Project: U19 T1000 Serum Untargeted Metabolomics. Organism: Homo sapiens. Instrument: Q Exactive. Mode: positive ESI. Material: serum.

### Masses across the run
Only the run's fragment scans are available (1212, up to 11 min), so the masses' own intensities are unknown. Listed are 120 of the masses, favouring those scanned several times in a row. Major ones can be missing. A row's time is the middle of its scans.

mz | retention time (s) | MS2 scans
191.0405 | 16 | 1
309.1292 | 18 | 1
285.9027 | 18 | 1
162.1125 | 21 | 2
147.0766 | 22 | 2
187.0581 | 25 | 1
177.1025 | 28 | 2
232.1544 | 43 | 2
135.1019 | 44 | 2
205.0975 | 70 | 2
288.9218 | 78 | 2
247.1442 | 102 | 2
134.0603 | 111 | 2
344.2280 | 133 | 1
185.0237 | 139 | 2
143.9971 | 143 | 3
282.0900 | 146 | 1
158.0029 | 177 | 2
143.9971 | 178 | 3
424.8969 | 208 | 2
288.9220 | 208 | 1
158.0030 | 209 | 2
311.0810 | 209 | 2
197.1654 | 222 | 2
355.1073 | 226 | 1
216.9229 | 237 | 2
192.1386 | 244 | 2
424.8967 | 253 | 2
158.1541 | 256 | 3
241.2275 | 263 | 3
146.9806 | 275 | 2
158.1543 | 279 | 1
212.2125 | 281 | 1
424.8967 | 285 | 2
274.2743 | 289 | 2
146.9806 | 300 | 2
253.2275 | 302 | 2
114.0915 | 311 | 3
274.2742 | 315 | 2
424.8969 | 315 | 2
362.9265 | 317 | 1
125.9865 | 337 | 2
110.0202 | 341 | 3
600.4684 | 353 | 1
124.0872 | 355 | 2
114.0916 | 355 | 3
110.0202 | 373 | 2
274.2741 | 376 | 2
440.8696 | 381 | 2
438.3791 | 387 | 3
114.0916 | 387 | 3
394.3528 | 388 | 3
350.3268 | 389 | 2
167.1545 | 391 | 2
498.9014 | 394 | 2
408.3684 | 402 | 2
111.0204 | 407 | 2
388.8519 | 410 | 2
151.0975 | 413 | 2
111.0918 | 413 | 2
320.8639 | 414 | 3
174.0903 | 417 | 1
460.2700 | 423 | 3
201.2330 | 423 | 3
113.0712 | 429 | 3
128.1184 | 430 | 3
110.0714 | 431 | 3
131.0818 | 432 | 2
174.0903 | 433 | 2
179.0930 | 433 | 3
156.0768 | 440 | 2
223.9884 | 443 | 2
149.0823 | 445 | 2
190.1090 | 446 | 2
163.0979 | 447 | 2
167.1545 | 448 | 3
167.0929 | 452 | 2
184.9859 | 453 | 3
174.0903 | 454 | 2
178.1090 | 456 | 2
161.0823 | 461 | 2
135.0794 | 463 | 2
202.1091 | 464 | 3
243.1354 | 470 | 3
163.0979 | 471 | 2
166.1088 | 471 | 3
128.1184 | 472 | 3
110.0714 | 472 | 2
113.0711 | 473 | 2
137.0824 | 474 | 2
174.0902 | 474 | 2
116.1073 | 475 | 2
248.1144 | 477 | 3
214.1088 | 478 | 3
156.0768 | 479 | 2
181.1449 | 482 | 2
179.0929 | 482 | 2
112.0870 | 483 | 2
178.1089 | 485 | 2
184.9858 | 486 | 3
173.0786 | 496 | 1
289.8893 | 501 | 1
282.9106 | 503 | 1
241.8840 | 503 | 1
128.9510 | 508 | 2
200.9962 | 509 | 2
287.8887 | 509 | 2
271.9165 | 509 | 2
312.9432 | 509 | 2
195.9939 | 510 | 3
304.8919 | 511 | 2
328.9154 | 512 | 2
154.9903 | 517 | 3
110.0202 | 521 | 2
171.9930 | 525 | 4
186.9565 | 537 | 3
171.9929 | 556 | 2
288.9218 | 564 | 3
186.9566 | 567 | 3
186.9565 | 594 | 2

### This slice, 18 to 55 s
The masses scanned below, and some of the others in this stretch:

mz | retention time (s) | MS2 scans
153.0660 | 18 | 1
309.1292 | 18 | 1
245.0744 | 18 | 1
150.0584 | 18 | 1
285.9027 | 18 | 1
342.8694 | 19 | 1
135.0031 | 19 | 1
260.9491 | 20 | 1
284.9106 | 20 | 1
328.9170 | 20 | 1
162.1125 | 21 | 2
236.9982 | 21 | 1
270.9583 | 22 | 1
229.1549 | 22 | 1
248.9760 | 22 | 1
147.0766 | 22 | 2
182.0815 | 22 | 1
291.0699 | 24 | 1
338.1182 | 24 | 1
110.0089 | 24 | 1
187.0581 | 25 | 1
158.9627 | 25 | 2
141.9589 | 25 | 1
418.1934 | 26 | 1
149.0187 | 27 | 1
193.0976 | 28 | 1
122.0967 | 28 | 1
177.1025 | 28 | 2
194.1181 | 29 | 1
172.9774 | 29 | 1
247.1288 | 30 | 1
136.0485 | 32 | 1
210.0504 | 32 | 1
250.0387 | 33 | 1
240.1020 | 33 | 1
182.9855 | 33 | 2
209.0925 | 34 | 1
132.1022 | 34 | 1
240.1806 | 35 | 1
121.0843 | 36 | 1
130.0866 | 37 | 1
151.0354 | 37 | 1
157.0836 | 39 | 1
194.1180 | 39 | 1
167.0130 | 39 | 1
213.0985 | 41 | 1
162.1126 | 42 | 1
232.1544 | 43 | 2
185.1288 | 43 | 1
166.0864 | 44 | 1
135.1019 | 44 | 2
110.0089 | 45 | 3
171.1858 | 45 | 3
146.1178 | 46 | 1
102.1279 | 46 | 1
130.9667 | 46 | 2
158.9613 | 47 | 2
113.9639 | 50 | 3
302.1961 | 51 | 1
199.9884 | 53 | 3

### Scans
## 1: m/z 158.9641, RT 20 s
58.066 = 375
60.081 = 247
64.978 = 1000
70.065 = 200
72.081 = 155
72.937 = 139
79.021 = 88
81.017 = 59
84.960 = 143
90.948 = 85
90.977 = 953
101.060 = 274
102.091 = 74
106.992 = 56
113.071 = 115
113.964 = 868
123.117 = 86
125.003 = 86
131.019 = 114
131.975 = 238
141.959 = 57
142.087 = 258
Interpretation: Likely salt cluster ion. A better scan would help confirm this.

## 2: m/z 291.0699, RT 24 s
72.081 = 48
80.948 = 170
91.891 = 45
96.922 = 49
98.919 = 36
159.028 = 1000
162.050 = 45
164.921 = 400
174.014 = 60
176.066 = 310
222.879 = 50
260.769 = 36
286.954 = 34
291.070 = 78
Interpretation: Likely Inosine, O=c1nc[nH]c2c1ncn2C1OC(CO)C(O)C1O (C10H12N4O5, [M+Na]+). Likely class: Purine nucleosides.
Peak assignments:
  72.081 C4H10N+
  159.028 C5H4N4NaO+
  162.050 C4H8N3O4+
  174.014 C4H4N3O5+
  176.066 C5H10N3O4+
  291.070 C10H12N4NaO5+ (precursor)
Candidates for C10H12N4O5 [M+Na]+, with the chance of each:
  Inosine, O=c1nc[nH]c2c1ncn2C1OC(CO)C(O)C1O (0.81)
  Allopurinol riboside, OCC1OC(n2ncc3c(O)ncnc32)C(O)C1O (0.03)
  other (0.16)

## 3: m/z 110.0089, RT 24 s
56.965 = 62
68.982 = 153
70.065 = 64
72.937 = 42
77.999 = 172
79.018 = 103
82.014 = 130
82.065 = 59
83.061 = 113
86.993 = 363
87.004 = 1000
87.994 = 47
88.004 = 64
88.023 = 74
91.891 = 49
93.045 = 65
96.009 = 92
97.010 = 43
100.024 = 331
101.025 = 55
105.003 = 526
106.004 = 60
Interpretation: Likely magnesium adduct ion: MgC3H4NO2+.

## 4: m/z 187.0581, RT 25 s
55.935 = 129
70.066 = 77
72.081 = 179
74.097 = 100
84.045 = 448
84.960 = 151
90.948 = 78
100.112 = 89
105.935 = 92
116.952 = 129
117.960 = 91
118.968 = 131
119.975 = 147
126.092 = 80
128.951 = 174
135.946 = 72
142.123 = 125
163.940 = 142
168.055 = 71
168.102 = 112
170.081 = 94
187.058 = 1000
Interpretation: Small ions: 84.045 C4H6NO+. Commonly read as 84.045 (glutamate or glutamine fragment), though other structures fit.

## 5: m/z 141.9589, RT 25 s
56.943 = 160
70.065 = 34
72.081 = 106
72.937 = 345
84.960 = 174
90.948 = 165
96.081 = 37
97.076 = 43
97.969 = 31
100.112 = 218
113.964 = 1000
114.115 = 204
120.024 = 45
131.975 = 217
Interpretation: Likely inorganic or metal-containing ion.

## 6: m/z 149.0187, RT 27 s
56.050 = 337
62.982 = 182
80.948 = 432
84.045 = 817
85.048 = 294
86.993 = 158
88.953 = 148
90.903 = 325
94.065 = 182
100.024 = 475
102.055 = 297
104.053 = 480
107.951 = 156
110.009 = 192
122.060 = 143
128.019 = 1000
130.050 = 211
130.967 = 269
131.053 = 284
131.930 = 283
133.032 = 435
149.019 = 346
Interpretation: Not annotated.

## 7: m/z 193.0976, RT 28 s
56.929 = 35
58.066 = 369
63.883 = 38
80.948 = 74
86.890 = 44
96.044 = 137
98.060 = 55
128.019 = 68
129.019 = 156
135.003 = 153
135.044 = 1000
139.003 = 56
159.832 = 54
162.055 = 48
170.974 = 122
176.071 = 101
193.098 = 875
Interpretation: Tentative composition C10H13N2O2+.
Peak assignments:
  58.066 C3H8N+
  96.044 C5H6NO+
  98.060 C5H8NO+
  135.044 C8H7O2+
  162.055 C9H8NO2+
  176.071 C10H10NO2+
  193.098 C10H13N2O2+ (precursor)
Candidates for C10H12N2O2 [M+H]+, with the chance of each:
  cotinine N-oxide, CN1C(=O)CCC1c1ccc[n+]([O-])c1 (0.24)
  3-Hydroxycotinine, CN1C(=O)C(O)CC1c1cccnc1 (0.04)
  other (0.72)

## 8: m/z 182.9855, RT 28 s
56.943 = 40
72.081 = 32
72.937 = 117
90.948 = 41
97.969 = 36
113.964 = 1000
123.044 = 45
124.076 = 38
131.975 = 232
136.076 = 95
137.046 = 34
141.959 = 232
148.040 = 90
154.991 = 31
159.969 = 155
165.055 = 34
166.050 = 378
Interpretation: Likely inorganic or metal-containing ion.

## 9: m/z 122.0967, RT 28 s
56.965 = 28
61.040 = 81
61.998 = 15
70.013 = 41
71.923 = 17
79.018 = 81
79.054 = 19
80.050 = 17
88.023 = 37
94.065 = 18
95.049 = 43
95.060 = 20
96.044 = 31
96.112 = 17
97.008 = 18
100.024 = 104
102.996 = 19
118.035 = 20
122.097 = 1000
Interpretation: Composition C8H12N+; not identified further. A better scan would help confirm this.

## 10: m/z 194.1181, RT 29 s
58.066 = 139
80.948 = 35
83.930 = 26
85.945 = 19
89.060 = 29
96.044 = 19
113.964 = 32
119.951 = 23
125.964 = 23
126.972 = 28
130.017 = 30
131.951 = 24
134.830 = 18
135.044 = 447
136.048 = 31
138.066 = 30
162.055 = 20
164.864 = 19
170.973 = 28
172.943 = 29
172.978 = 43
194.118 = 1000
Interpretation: Tentative composition C11H16NO2+.
Peak assignments:
  58.066 C3H8N+
  96.044 C5H6NO+
  135.044 C8H7O2+
  194.118 C11H16NO2+ (precursor)
Candidates for C11H16NO2 [M]+, with the chance of each:
  (3-carboxyphenyl)methyl-trimethylazanium, C[N+](C)(C)Cc1cccc(C(=O)O)c1 (0.39)
  (4-carboxyphenyl)methyl-trimethylazanium, C[N+](C)(C)Cc1ccc(C(=O)O)cc1 (0.05)
  other (0.56)

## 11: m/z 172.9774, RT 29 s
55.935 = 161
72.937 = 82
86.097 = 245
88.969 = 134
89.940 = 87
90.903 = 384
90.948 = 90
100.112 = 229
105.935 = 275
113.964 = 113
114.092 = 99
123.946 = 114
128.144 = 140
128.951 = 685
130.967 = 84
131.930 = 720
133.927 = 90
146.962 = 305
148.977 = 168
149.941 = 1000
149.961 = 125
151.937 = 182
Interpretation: Likely inorganic or metal-containing ion.

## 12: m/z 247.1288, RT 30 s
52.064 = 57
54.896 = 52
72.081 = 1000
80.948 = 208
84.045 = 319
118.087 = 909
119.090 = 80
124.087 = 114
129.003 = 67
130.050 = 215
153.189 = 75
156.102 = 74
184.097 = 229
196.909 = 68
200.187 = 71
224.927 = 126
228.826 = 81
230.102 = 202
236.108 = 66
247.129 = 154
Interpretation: [M+H]+ of C10H18N2O5; best candidate, uncertain: gamma-glutamylvaline, CC(C)C(NC(=O)CCC(N)C(=O)O)C(=O)O. Likely class: Carboxylic acids and derivatives.
Peak assignments:
  72.081 C4H10N+
  84.045 C4H6NO+
  118.087 C5H12NO2+
  130.050 C5H8NO3+
  156.102 C8H14NO2+
  184.097 C9H14NO3+
  230.102 C10H16NO5+
  247.129 C10H19N2O5+ (precursor)
Candidates for C10H18N2O5 [M+H]+, with the chance of each:
  gamma-glutamylvaline, CC(C)C(NC(=O)CCC(N)C(=O)O)C(=O)O (0.68)
  2-amino-5-[[(1S)-1-carboxybutyl]amino]-5-oxopentanoic acid, CCCC(NC(=O)CCC(N)C(=O)O)C(=O)O (0.04)
  other (0.28)

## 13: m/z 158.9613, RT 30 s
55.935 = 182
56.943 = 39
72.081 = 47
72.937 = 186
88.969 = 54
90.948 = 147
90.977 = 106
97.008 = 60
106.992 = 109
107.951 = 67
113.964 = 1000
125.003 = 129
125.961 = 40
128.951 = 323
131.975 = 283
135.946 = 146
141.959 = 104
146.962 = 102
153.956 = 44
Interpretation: Likely salt cluster ion.

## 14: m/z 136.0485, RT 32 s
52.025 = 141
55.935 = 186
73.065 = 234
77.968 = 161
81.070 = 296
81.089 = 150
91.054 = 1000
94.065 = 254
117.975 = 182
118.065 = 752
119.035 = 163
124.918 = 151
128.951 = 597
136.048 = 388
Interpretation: Small ions: 81.070 C6H9+, 73.065 C4H9O+.

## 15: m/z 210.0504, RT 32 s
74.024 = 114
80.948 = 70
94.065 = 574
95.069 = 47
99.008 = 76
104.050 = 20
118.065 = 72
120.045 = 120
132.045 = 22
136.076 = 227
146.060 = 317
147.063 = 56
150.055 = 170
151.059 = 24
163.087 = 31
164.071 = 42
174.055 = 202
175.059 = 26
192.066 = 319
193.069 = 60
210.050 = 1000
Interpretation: Small ions: 99.008 C4H3O3+, 74.024 C2H4NO2+.

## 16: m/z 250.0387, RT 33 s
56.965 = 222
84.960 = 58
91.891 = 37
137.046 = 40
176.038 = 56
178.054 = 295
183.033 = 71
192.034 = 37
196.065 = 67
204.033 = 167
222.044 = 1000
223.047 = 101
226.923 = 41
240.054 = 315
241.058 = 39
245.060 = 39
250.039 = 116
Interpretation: Likely calcium adduct ion: CaC10H12NO4+.

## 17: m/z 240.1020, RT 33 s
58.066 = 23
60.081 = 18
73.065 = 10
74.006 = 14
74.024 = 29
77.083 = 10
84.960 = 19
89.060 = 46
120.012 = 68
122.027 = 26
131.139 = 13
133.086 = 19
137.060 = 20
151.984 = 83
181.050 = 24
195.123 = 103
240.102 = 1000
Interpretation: Small ions: 133.086 C6H13O3+, 89.060 C4H9O2+, 74.024 C2H4NO2+, 73.065 C4H9O+, 60.081 C3H10N+, 58.066 C3H8N+. Commonly read as 133.086 (polyethylene glycol unit), 89.060 (polyethylene glycol unit), though other structures fit.

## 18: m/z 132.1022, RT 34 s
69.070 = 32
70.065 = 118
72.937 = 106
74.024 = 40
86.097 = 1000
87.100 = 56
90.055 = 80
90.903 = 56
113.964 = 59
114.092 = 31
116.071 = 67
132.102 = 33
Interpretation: [M+H]+ of C6H13NO2; a weak lead is Leucine, CC(C)CC(N)C(=O)O or something close to it. Likely class: Carboxylic acids and derivatives.
Peak assignments:
  70.065 C4H8N+
  74.024 C2H4NO2+
  86.097 C5H12N+
  90.055 C3H8NO2+
  116.071 C5H10NO2+
  132.102 C6H14NO2+ (precursor)

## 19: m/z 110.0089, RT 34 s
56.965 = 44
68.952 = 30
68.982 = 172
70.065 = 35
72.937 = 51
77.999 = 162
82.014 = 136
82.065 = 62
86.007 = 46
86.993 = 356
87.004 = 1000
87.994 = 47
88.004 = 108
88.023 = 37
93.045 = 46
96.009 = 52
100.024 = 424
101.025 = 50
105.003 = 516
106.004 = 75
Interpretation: Likely magnesium adduct ion: MgC3H4NO2+.

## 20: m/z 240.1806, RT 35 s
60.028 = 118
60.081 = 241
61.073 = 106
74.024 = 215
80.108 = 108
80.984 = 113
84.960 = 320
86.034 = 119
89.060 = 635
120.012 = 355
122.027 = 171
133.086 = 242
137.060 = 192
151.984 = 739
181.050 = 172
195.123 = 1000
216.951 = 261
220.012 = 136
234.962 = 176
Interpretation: Tentative composition C10H26NO5+.

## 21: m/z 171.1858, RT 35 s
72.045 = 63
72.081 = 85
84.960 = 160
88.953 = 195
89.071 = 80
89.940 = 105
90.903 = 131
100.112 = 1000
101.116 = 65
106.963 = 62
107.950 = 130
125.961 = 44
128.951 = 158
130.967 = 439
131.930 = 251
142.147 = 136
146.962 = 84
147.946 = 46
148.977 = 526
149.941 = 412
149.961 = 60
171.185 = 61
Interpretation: Likely formula C10H22N2 ([M+H]+, ion C10H23N2+). Some main peaks are unassigned, so the spectrum may be mixed.

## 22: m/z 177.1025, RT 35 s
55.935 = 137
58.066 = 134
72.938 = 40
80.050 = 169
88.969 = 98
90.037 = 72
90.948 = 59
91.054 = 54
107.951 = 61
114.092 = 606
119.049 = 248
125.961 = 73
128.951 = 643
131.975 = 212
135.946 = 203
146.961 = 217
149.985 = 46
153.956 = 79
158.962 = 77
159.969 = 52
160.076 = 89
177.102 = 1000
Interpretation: Tentative composition C10H13N2O+.

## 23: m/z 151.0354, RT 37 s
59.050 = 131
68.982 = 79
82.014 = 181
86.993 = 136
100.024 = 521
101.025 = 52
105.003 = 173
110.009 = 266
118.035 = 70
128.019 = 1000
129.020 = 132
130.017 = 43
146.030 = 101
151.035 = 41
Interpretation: Likely magnesium adduct ion: MgC5H7N2O2+.

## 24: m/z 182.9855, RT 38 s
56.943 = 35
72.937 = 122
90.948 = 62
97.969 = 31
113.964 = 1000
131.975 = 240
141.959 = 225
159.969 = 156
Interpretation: Likely inorganic or metal-containing ion.

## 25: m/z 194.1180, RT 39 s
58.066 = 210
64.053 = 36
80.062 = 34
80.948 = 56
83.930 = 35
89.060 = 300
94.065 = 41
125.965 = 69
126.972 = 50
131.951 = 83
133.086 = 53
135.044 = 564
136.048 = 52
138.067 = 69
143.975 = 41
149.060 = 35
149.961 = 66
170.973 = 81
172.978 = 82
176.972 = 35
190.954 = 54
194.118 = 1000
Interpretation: Tentative composition C11H16NO2+.
Peak assignments:
  58.066 C3H8N+
  94.065 C6H8N+
  135.044 C8H7O2+
  149.060 C9H9O2+
  194.118 C11H16NO2+ (precursor)
Candidates for C11H16NO2 [M]+, with the chance of each:
  (3-carboxyphenyl)methyl-trimethylazanium, C[N+](C)(C)Cc1cccc(C(=O)O)c1 (0.40)
  (4-carboxyphenyl)methyl-trimethylazanium, C[N+](C)(C)Cc1ccc(C(=O)O)cc1 (0.05)
  other (0.55)

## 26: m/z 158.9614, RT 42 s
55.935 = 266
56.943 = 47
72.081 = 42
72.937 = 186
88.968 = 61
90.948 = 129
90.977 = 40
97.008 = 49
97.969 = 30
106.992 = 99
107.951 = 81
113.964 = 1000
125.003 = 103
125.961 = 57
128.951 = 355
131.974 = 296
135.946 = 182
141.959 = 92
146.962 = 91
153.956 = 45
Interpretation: Likely salt cluster ion.

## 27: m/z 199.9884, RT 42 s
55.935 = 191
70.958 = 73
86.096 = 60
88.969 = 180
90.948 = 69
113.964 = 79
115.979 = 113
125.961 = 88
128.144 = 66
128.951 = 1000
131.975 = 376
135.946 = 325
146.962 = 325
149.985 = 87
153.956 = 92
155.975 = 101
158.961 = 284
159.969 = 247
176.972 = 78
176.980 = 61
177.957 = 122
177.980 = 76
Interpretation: Likely inorganic or metal-containing ion.

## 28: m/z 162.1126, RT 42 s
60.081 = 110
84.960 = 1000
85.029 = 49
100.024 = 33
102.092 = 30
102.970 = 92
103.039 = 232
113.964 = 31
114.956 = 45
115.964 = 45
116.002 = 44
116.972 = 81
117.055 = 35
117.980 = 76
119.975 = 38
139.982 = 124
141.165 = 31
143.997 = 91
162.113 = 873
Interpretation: Composition C7H16NO3+; not identified further.

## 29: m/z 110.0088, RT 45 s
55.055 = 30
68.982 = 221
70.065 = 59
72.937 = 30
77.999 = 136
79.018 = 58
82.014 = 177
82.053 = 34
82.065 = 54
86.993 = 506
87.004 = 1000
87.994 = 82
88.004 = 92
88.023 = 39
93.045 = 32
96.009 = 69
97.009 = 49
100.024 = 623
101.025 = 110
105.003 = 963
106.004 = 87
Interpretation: Likely magnesium adduct ion: MgC3H4NO2+.

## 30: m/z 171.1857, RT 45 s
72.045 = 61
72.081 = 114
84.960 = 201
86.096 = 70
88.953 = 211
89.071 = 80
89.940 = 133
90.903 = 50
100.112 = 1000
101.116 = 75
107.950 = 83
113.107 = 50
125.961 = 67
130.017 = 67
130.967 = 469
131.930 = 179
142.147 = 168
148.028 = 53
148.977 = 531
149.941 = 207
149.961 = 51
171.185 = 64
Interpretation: Tentative composition C10H23N2+. Some main peaks are unassigned, so the spectrum may be mixed.

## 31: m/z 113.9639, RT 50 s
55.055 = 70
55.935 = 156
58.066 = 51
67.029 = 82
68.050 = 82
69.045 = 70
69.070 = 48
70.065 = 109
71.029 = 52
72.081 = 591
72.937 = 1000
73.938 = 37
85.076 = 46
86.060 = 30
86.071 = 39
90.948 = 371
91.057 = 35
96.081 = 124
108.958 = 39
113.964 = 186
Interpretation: Likely iron adduct ion: FeC2H4NO+. A better scan would help confirm this.

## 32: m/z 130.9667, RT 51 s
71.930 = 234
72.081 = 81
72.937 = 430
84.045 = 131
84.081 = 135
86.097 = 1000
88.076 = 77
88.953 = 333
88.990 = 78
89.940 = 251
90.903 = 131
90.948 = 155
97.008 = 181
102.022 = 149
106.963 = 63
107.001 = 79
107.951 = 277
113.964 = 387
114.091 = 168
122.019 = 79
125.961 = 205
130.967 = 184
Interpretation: Likely iron adduct ion: FeC2H5NO2+.

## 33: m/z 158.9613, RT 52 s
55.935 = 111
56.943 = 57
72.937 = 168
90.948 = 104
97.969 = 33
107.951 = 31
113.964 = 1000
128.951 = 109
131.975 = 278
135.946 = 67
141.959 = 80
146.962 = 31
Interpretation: Likely salt cluster ion.

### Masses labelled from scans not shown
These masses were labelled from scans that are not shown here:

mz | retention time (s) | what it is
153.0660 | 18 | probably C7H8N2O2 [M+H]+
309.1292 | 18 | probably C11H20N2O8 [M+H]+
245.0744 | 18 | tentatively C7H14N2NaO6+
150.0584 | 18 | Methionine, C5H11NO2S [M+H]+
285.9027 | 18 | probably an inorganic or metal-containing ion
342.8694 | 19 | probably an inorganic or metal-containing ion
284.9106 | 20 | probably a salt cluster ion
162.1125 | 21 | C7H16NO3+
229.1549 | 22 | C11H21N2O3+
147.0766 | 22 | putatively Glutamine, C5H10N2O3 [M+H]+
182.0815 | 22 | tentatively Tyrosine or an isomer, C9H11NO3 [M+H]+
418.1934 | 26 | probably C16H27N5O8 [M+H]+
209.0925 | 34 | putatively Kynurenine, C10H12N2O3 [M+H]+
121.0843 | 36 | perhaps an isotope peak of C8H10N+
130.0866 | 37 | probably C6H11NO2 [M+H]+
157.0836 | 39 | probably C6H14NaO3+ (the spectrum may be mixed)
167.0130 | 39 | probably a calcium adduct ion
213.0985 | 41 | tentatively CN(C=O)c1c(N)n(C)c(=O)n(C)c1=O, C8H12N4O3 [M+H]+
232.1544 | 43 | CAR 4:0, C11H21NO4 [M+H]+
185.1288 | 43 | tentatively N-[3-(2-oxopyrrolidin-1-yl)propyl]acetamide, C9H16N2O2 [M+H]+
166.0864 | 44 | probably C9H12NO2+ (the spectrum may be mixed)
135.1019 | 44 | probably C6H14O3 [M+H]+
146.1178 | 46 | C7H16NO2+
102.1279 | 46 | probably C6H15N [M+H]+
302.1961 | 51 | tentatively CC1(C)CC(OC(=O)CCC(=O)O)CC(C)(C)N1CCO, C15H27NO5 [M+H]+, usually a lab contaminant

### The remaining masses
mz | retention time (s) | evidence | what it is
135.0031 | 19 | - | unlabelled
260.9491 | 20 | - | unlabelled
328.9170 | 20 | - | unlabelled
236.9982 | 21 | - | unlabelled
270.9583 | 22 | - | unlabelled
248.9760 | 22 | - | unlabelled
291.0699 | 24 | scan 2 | likely Inosine, C10H12N4O5 [M+Na]+
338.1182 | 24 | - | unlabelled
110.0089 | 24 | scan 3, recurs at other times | probably a magnesium adduct ion (perhaps background, or a peak's tail)
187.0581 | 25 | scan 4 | unlabelled
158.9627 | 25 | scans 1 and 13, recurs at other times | probably a salt cluster ion (perhaps background, or a peak's tail)
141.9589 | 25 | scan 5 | probably an inorganic or metal-containing ion
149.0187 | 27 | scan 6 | unlabelled
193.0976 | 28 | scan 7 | tentatively C10H13N2O2+
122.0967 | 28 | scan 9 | probably C8H12N+
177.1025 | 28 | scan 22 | tentatively C10H13N2O+
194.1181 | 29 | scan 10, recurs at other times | tentatively C11H16NO2+ (perhaps background, or a peak's tail)
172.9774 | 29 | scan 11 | probably an inorganic or metal-containing ion
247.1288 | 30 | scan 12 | tentatively gamma-glutamylvaline, C10H18N2O5 [M+H]+
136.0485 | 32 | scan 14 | unlabelled
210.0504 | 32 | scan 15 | unlabelled
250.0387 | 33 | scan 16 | probably a calcium adduct ion
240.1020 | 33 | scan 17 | unlabelled
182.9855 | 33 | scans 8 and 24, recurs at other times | probably an inorganic or metal-containing ion (perhaps background, or a peak's tail)
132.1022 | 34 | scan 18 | tentatively Leucine or an isomer, C6H13NO2 [M+H]+
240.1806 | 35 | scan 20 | tentatively C10H26NO5+
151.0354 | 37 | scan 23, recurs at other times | probably a magnesium adduct ion (perhaps background, or a peak's tail)
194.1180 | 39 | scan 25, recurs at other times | tentatively C11H16NO2+ (perhaps background, or a peak's tail)
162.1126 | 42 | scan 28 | probably C7H16NO3+
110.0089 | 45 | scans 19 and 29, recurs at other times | probably a magnesium adduct ion (perhaps background, or a peak's tail)
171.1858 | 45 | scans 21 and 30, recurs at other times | probably C10H22N2 [M+H]+ (the spectrum may be mixed) (perhaps background, or a peak's tail)
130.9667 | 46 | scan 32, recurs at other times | probably an iron adduct ion (perhaps background, or a peak's tail)
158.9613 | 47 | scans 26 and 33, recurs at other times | probably a salt cluster ion (perhaps background, or a peak's tail)
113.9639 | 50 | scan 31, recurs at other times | probably an iron adduct ion (perhaps background, or a peak's tail)
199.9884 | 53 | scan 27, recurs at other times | probably an inorganic or metal-containing ion (perhaps background, or a peak's tail)